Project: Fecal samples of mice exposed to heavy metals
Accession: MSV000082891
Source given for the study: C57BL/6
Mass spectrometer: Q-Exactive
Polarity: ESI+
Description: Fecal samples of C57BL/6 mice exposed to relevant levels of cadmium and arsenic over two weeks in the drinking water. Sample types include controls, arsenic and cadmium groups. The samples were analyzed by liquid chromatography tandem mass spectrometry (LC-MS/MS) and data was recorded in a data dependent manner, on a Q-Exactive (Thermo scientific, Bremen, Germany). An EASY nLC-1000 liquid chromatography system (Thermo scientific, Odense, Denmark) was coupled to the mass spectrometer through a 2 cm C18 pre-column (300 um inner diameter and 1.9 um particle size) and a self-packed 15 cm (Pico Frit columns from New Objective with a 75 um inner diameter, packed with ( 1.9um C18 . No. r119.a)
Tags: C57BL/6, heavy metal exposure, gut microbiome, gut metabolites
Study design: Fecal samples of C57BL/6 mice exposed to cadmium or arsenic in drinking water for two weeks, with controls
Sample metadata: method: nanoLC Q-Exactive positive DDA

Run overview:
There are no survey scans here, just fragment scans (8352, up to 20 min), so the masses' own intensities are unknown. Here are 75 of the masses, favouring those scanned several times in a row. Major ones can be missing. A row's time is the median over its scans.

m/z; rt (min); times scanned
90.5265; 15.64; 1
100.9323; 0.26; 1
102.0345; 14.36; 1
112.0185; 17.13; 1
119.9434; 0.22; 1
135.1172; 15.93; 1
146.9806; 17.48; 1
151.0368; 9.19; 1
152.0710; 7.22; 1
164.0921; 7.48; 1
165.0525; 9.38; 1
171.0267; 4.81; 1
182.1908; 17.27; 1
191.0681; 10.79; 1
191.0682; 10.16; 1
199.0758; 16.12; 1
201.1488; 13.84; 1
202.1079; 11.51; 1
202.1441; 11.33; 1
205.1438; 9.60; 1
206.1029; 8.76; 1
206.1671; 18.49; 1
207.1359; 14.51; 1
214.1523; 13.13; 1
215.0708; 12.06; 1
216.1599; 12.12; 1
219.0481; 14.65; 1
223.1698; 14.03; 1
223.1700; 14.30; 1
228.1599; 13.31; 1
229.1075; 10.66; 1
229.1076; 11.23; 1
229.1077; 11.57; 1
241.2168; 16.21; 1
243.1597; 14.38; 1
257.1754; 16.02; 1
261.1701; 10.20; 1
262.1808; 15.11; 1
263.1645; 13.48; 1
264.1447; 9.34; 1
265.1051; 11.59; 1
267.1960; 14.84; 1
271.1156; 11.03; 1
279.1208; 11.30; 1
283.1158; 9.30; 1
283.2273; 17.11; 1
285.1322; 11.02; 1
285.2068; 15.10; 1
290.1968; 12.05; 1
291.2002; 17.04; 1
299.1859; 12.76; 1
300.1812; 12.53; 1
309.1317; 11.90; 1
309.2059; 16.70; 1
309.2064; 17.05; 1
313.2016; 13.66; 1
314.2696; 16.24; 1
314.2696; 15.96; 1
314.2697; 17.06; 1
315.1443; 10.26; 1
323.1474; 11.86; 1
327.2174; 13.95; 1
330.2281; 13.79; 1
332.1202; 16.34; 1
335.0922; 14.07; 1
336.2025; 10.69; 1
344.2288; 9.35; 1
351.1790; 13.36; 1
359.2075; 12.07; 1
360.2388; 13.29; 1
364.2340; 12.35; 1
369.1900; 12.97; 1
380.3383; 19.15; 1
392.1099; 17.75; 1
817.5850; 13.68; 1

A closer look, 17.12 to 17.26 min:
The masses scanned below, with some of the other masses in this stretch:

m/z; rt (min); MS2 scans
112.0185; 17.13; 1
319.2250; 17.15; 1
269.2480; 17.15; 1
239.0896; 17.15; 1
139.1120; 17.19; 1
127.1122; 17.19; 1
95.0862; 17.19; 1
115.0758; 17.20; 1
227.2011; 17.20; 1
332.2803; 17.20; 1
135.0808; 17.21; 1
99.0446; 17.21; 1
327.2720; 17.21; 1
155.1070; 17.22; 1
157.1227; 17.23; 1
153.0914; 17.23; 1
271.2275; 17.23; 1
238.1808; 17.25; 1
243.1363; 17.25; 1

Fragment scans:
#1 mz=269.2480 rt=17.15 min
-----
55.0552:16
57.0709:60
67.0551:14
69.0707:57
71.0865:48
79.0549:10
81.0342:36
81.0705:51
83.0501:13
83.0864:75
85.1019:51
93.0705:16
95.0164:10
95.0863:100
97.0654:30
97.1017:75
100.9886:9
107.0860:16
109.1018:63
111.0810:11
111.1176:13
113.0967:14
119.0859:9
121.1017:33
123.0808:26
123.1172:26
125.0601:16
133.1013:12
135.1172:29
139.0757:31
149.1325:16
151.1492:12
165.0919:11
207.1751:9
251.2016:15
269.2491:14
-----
Ion C17H33O2+, likely [M+H]+ of C17H32O2; structure open. Estimated probability 0.85.
Peaks:
  55.0552 C4H7+
  57.0709 C4H9+
  67.0551 C5H7+
  69.0707 C5H9+
  71.0865 C5H11+ loss of C12H22O2
  79.0549 C6H7+
  81.0342 C5H5O+
  81.0705 C6H9+ loss of C11H24O2
  83.0501 C5H7O+ loss of C12H26O
  83.0864 C6H11+ loss of C11H22O2
  85.1019 C6H13+ loss of C11H20O2
  93.0705 C7H9+
  95.0863 C7H11+ loss of C10H22O2
  97.0654 C6H9O+ loss of C11H24O
  97.1017 C7H13+ loss of C10H20O2
  107.0860 C8H11+
  109.1018 C8H13+ loss of C9H20O2
  111.0810 C7H11O+ loss of C10H22O
  111.1176 C8H15+ loss of C9H18O2
  113.0967 C7H13O+ loss of C10H20O
  119.0859 C9H11+
  121.1017 C9H13+
  123.1172 C9H15+ loss of C8H18O2
  133.1013 C10H13+
  135.1172 C10H15+
  151.1492 C11H19+ loss of C6H14O2
  207.1751 C14H23O+
  269.2491 precursor

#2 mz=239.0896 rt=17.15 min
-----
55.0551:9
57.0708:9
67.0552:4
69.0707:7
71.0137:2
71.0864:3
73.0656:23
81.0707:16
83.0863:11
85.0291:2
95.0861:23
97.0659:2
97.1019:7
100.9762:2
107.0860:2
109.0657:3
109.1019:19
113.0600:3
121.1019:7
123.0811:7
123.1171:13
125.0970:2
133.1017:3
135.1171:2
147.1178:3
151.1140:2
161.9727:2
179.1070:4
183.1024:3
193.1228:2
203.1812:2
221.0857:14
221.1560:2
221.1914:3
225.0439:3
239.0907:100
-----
Ion C10H16NaO5+, likely [M+Na]+ of C10H16O5; structure open. Estimated probability 0.77.
Peaks:
  55.0551 C4H7+ loss of C6H9NaO5
  57.0708 C4H9+ loss of C6H7NaO5
  67.0552 C5H7+ loss of C5H9NaO5
  69.0707 C5H9+ loss of C5H7NaO5
  71.0137 C3H3O2+ loss of C7H13NaO3
  71.0864 C5H11+ loss of C5H5NaO5
  73.0656 C4H9O+ loss of C6H7NaO4
  81.0707 C6H9+ loss of C4H7NaO5
  83.0863 C6H11+ loss of C4H5NaO5
  85.0291 C4H5O2+ loss of C6H11NaO3
  95.0861 C7H11+ loss of C3H5NaO5
  97.0659 C6H9O+ loss of C4H7NaO4
  97.1019 C7H13+ loss of C3H3NaO5
  107.0860 C8H11+ loss of C2H5NaO5
  109.0657 C7H9O+ loss of C3H7NaO4
  109.1019 C8H13+ loss of C2H3NaO5
  113.0600 C6H9O2+ loss of C4H7NaO3
  121.1019 C9H13+ loss of CH3NaO5
  125.0970 C8H13O+ loss of C2H3NaO4
  239.0907 precursor

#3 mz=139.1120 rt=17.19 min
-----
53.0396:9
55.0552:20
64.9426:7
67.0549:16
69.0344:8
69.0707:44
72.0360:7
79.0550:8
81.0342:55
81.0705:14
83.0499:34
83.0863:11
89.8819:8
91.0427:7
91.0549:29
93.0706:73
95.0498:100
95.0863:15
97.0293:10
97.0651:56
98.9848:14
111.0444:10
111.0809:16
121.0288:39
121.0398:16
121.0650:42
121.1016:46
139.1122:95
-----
The ion is C9H15O+. Estimated probability 1.00.
Peaks:
  53.0396 C4H5+ loss of C5H10O
  55.0552 C4H7+ loss of C5H8O
  67.0549 C5H7+ loss of C4H8O
  69.0344 C4H5O+ loss of C5H10
  69.0707 C5H9+ loss of C4H6O
  79.0550 C6H7+ loss of C3H8O
  81.0342 C5H5O+ loss of C4H10
  81.0705 C6H9+ loss of C3H6O
  83.0499 C5H7O+ loss of C4H8
  83.0863 C6H11+ loss of C3H4O
  91.0549 C7H7+
  93.0706 C7H9+ loss of C2H6O
  95.0498 C6H7O+ loss of C3H8
  95.0863 C7H11+ loss of C2H4O
  97.0651 C6H9O+ loss of C3H6
  111.0809 C7H11O+ loss of C2H4
  121.1016 C9H13+ loss of H2O
  139.1122 precursor

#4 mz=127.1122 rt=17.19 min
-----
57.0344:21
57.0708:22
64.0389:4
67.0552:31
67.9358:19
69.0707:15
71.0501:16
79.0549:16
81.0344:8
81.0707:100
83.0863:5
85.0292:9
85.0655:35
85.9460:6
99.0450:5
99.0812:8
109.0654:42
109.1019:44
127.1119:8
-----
Ion C8H15O+, likely [M+H]+ of C8H14O; structure open. Estimated probability 0.94.
Peaks:
  57.0344 C3H5O+ loss of C5H10
  57.0708 C4H9+ loss of C4H6O
  67.0552 C5H7+ loss of C3H8O
  69.0707 C5H9+ loss of C3H6O
  71.0501 C4H7O+ loss of C4H8
  79.0549 C6H7+
  81.0707 C6H9+ loss of C2H6O
  83.0863 C6H11+ loss of C2H4O
  85.0655 C5H9O+ loss of C3H6
  99.0812 C6H11O+ loss of C2H4
  109.1019 C8H13+ loss of H2O
  127.1119 precursor

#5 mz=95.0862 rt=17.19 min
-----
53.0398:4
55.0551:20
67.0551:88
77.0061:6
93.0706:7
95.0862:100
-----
The ion is C7H11+. Estimated probability 1.00.
Peaks:
  53.0398 C4H5+ loss of C3H6
  55.0551 C4H7+ loss of C3H4
  67.0551 C5H7+ loss of C2H4
  95.0862 precursor

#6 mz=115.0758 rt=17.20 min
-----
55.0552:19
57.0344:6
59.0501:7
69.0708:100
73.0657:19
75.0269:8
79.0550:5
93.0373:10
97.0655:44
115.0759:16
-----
Ion C6H11O2+, likely [M+H]+ of C6H10O2; structure open. Estimated probability 0.98.
Peaks:
  55.0552 C4H7+ loss of C2H4O2
  57.0344 C3H5O+ loss of C3H6O
  59.0501 C3H7O+ loss of C3H4O
  69.0708 C5H9+ loss of CH2O2
  73.0657 C4H9O+ loss of C2H2O
  79.0550 C6H7+ loss of 2 H2O
  97.0655 C6H9O+ loss of H2O
  115.0759 precursor

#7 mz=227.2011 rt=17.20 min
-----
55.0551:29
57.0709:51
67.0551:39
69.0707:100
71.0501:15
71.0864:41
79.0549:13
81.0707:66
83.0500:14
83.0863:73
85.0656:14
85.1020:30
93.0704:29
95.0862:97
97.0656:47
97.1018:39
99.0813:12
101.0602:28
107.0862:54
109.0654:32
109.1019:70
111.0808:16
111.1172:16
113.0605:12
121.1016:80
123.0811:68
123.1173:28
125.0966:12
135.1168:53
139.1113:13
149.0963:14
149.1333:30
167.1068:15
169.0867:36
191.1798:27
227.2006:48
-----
Ion C14H27O2+, likely [M+H]+ of C14H26O2; structure open. Estimated probability 0.95. Likely class: Fatty Acyls.
Peaks:
  55.0551 C4H7+ loss of C10H20O2
  57.0709 C4H9+ loss of C10H18O2
  67.0551 C5H7+ loss of C9H20O2
  69.0707 C5H9+ loss of C9H18O2
  71.0501 C4H7O+ loss of C10H20O
  71.0864 C5H11+ loss of C9H16O2
  79.0549 C6H7+
  81.0707 C6H9+ loss of C8H18O2
  83.0500 C5H7O+ loss of C9H20O
  83.0863 C6H11+ loss of C8H16O2
  85.0656 C5H9O+ loss of C9H18O
  85.1020 C6H13+ loss of C8H14O2
  93.0704 C7H9+
  95.0862 C7H11+ loss of C7H16O2
  97.0656 C6H9O+ loss of C8H18O
  97.1018 C7H13+ loss of C7H14O2
  99.0813 C6H11O+ loss of C8H16O
  101.0602 C5H9O2+ loss of C9H18
  107.0862 C8H11+
  109.0654 C7H9O+
  109.1019 C8H13+ loss of C6H14O2
  111.0808 C7H11O+ loss of C7H16O
  111.1172 C8H15+ loss of C6H12O2
  113.0605 C6H9O2+ loss of C8H18
  121.1016 C9H13+
  123.1173 C9H15+ loss of C5H12O2
  125.0966 C8H13O+ loss of C6H14O
  149.1333 C11H17+
  191.1798 C14H23+ loss of 2 H2O
  227.2006 precursor

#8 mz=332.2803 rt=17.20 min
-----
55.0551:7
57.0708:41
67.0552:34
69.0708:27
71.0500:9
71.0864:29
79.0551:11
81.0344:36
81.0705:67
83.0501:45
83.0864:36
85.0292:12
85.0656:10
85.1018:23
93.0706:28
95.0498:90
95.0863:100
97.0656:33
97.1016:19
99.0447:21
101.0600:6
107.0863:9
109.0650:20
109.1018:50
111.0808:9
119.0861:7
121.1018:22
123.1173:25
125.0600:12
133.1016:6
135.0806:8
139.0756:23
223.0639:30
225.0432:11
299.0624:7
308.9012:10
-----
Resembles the [M+NH4]+ spectrum of Chaulmoogric Acid (O=C(O)CCCCCCCCCCCCC1C=CCC1, m/z 298.2741); the precursor differs by +H2O2. 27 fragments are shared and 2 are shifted. Ion C18H38NO4+, neutral C18H34O4. Treat the relationship as a lead only.
Peaks:
  55.0551 C4H7+
  57.0708 C4H9+
  67.0552 C5H7+
  69.0708 C5H9+
  71.0500 C4H7O+
  71.0864 C5H11+
  79.0551 C6H7+
  81.0705 C6H9+
  83.0501 C5H7O+
  83.0864 C6H11+
  85.0656 C5H9O+
  93.0706 C7H9+
  95.0498 C6H7O+
  95.0863 C7H11+
  97.0656 C6H9O+
  97.1016 C7H13+
  101.0600 C5H9O2+
  107.0863 C8H11+
  109.0650 C7H9O+
  109.1018 C8H13+
  111.0808 C7H11O+
  119.0861 C9H11+
  121.1018 C9H13+
  123.1173 C9H15+
  125.0600 C7H9O2+
  133.1016 C10H13+
  135.0806 C9H11O+
  139.0756 C8H11O2+

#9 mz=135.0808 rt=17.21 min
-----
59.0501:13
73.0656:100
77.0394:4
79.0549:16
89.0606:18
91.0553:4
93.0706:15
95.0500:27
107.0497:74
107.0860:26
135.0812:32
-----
The ion is C9H11O+. Estimated probability 1.00.
Peaks:
  59.0501 C3H7O+ loss of C6H4
  77.0394 C6H5+ loss of C3H6O
  79.0549 C6H7+ loss of C3H4O
  91.0553 C7H7+ loss of C2H4O
  93.0706 C7H9+ loss of C2H2O
  95.0500 C6H7O+ loss of C3H4
  107.0497 C7H7O+ loss of C2H4
  107.0860 C8H11+ loss of CO
  135.0812 precursor

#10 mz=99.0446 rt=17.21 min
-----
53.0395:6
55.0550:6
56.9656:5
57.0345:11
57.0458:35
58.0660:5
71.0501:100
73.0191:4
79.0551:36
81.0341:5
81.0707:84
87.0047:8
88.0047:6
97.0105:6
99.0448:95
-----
Tentative composition C5H7O2+.

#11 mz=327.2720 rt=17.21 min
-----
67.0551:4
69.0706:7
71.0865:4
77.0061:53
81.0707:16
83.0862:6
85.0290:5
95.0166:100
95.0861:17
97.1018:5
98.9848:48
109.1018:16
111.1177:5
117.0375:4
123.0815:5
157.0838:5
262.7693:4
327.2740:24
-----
Small ions: 109.1018 C8H13+, 97.1018 C7H13+, 95.0861 C7H11+, 83.0862 C6H11+, 81.0707 C6H9+, 69.0706 C5H9+.

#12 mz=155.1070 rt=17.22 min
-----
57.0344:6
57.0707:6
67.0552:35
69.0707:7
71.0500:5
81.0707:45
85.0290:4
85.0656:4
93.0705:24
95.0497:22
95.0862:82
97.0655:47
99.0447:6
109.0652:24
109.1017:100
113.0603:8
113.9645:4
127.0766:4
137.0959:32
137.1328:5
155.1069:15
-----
Ion C9H15O2+, likely [M+H]+ of C9H14O2; structure open. Estimated probability 0.86.
Peaks:
  57.0344 C3H5O+ loss of C6H10O
  57.0707 C4H9+ loss of C5H6O2
  67.0552 C5H7+ loss of C4H8O2
  69.0707 C5H9+ loss of C4H6O2
  71.0500 C4H7O+ loss of C5H8O
  81.0707 C6H9+ loss of C3H6O2
  85.0290 C4H5O2+ loss of C5H10
  85.0656 C5H9O+ loss of C4H6O
  93.0705 C7H9+ loss of C2H6O2
  95.0497 C6H7O+ loss of C3H8O
  95.0862 C7H11+ loss of C2H4O2
  97.0655 C6H9O+ loss of C3H6O
  99.0447 C5H7O2+ loss of C4H8
  109.0652 C7H9O+ loss of C2H6O
  109.1017 C8H13+ loss of CH2O2
  113.0603 C6H9O2+ loss of C3H6
  127.0766 C7H11O2+ loss of C2H4
  155.1069 precursor

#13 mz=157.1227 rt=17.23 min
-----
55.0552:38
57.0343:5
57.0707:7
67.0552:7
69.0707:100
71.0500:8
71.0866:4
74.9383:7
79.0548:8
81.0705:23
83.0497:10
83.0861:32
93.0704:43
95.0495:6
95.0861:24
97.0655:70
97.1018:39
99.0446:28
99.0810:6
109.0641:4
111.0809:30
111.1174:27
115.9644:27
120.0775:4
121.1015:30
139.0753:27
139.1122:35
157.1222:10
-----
Ion C9H17O2+, likely [M+H]+ of C9H16O2; structure open. Estimated probability 0.95. Likely class: Lactones.
Structure candidates for C9H16O2 [M+H]+, most likely first:
  Hept-trans-2-en-1-yl acetate, CCCCC=CCOC(C)=O 3%
  hex-2-en-1-yl propanoate, CCCC=CCOC(=O)CC 3%
  Delta-nonalactone, CCCCC1CCCC(=O)O1 3%
  Allyl hexanoate, C=CCOC(=O)CCCCC 3%
  none of these 88%
Peaks:
  55.0552 C4H7+ loss of C5H10O2
  57.0343 C3H5O+ loss of C6H12O
  57.0707 C4H9+ loss of C5H8O2
  67.0552 C5H7+ loss of C4H10O2
  69.0707 C5H9+ loss of C4H8O2
  71.0500 C4H7O+ loss of C5H10O
  71.0866 C5H11+ loss of C4H6O2
  79.0548 C6H7+
  81.0705 C6H9+ loss of C3H8O2
  83.0497 C5H7O+ loss of C4H10O
  83.0861 C6H11+ loss of C3H6O2
  93.0704 C7H9+
  95.0495 C6H7O+
  95.0861 C7H11+ loss of C2H6O2
  97.0655 C6H9O+ loss of C3H8O
  97.1018 C7H13+ loss of C2H4O2
  99.0446 C5H7O2+ loss of C4H10
  99.0810 C6H11O+ loss of C3H6O
  111.0809 C7H11O+ loss of C2H6O
  111.1174 C8H15+ loss of CH2O2
  121.1015 C9H13+ loss of 2 H2O
  139.1122 C9H15O+ loss of H2O
  157.1222 precursor

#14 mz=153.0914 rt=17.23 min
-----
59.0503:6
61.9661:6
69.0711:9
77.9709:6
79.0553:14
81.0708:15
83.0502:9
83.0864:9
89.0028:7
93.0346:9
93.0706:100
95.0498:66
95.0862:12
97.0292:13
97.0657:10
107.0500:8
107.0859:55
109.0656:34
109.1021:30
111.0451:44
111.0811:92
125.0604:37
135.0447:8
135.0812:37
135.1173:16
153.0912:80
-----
The ion is C9H13O2+. Estimated probability 1.00.
Peaks:
  59.0503 C3H7O+ loss of C6H6O
  69.0711 C5H9+ loss of C4H4O2
  79.0553 C6H7+ loss of C3H6O2
  81.0708 C6H9+ loss of C3H4O2
  83.0502 C5H7O+ loss of C4H6O
  83.0864 C6H11+ loss of C3H2O2
  93.0346 C6H5O+ loss of C3H8O
  93.0706 C7H9+ loss of C2H4O2
  95.0498 C6H7O+ loss of C3H6O
  95.0862 C7H11+ loss of C2H2O2
  97.0292 C5H5O2+ loss of C4H8
  97.0657 C6H9O+ loss of C3H4O
  107.0500 C7H7O+ loss of C2H6O
  107.0859 C8H11+ loss of CH2O2
  109.0656 C7H9O+ loss of C2H4O
  109.1021 C8H13+ loss of CO2
  111.0451 C6H7O2+ loss of C3H6
  111.0811 C7H11O+ loss of C2H2O
  125.0604 C7H9O2+ loss of C2H4
  135.0812 C9H11O+ loss of H2O
  153.0912 precursor

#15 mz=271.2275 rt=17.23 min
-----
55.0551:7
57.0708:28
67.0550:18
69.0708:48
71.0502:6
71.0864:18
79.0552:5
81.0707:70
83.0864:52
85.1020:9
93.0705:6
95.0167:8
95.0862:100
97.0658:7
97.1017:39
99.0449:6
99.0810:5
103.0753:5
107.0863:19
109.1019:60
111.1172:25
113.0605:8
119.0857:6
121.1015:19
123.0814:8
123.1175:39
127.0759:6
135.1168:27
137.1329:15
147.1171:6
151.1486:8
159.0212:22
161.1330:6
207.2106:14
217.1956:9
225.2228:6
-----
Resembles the [M+H]+ spectrum of FA 16:1 (m/z 255.2319); the precursor differs by +O. 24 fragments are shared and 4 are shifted. That gives C16H30O3 ([M+H]+). Probably an extra oxygen (hydroxylated or oxidized form); the site is not known. The link is tentative.
Peaks:
  55.0551 C4H7+
  57.0708 C4H9+
  67.0550 C5H7+
  69.0708 C5H9+
  71.0502 C4H7O+
  71.0864 C5H11+
  79.0552 C6H7+
  81.0707 C6H9+ loss of C10H22O3
  83.0864 C6H11+ loss of C10H20O3
  85.1020 C6H13+ loss of C10H18O3
  93.0705 C7H9+
  95.0862 C7H11+ loss of C9H20O3
  97.0658 C6H9O+ loss of C10H22O2
  97.1017 C7H13+ loss of C9H18O3
  99.0449 C5H7O2+ loss of C11H24O
  99.0810 C6H11O+ loss of C10H20O2
  107.0863 C8H11+
  109.1019 C8H13+ loss of C8H18O3
  111.1172 C8H15+ loss of C8H16O3
  113.0605 C6H9O2+ loss of C10H22O
  121.1015 C9H13+
  123.1175 C9H15+ loss of C7H16O3
  127.0759 C7H11O2+ loss of C9H20O
  135.1168 C10H15+
  137.1329 C10H17+ loss of C6H14O3
  151.1486 C11H19+ loss of C5H12O3

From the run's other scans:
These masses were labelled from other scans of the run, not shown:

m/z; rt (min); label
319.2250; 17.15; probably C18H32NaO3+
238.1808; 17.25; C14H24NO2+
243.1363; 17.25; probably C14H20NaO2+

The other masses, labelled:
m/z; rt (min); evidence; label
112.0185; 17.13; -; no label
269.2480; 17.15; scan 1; probably C17H32O2 [M+H]+
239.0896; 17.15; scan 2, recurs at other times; probably C10H16O5 [M+Na]+ (perhaps background, or a peak's tail)
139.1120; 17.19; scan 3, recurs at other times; C9H15O+ (perhaps background, or a peak's tail)
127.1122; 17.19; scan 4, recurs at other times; probably C8H14O [M+H]+ (perhaps background, or a peak's tail)
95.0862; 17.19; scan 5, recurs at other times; C7H11+ (perhaps background, or a peak's tail)
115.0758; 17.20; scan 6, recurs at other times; probably C6H10O2 [M+H]+ (perhaps background, or a peak's tail)
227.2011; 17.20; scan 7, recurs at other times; probably C14H26O2 [M+H]+ (perhaps background, or a peak's tail)
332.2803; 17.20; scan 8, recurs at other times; probably C18H34O4 [M+NH4]+ (perhaps background, or a peak's tail)
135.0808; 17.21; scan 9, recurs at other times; C9H11O+ (perhaps background, or a peak's tail)
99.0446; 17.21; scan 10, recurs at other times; tentatively C5H7O2+ (perhaps background, or a peak's tail)
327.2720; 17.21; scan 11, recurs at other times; no label (perhaps background, or a peak's tail)
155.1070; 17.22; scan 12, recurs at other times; probably C9H14O2 [M+H]+ (perhaps background, or a peak's tail)
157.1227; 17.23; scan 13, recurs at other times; probably C9H16O2 [M+H]+ (perhaps background, or a peak's tail)
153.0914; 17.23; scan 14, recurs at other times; C9H13O2+ (perhaps background, or a peak's tail)
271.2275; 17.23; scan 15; probably C16H30O3 [M+H]+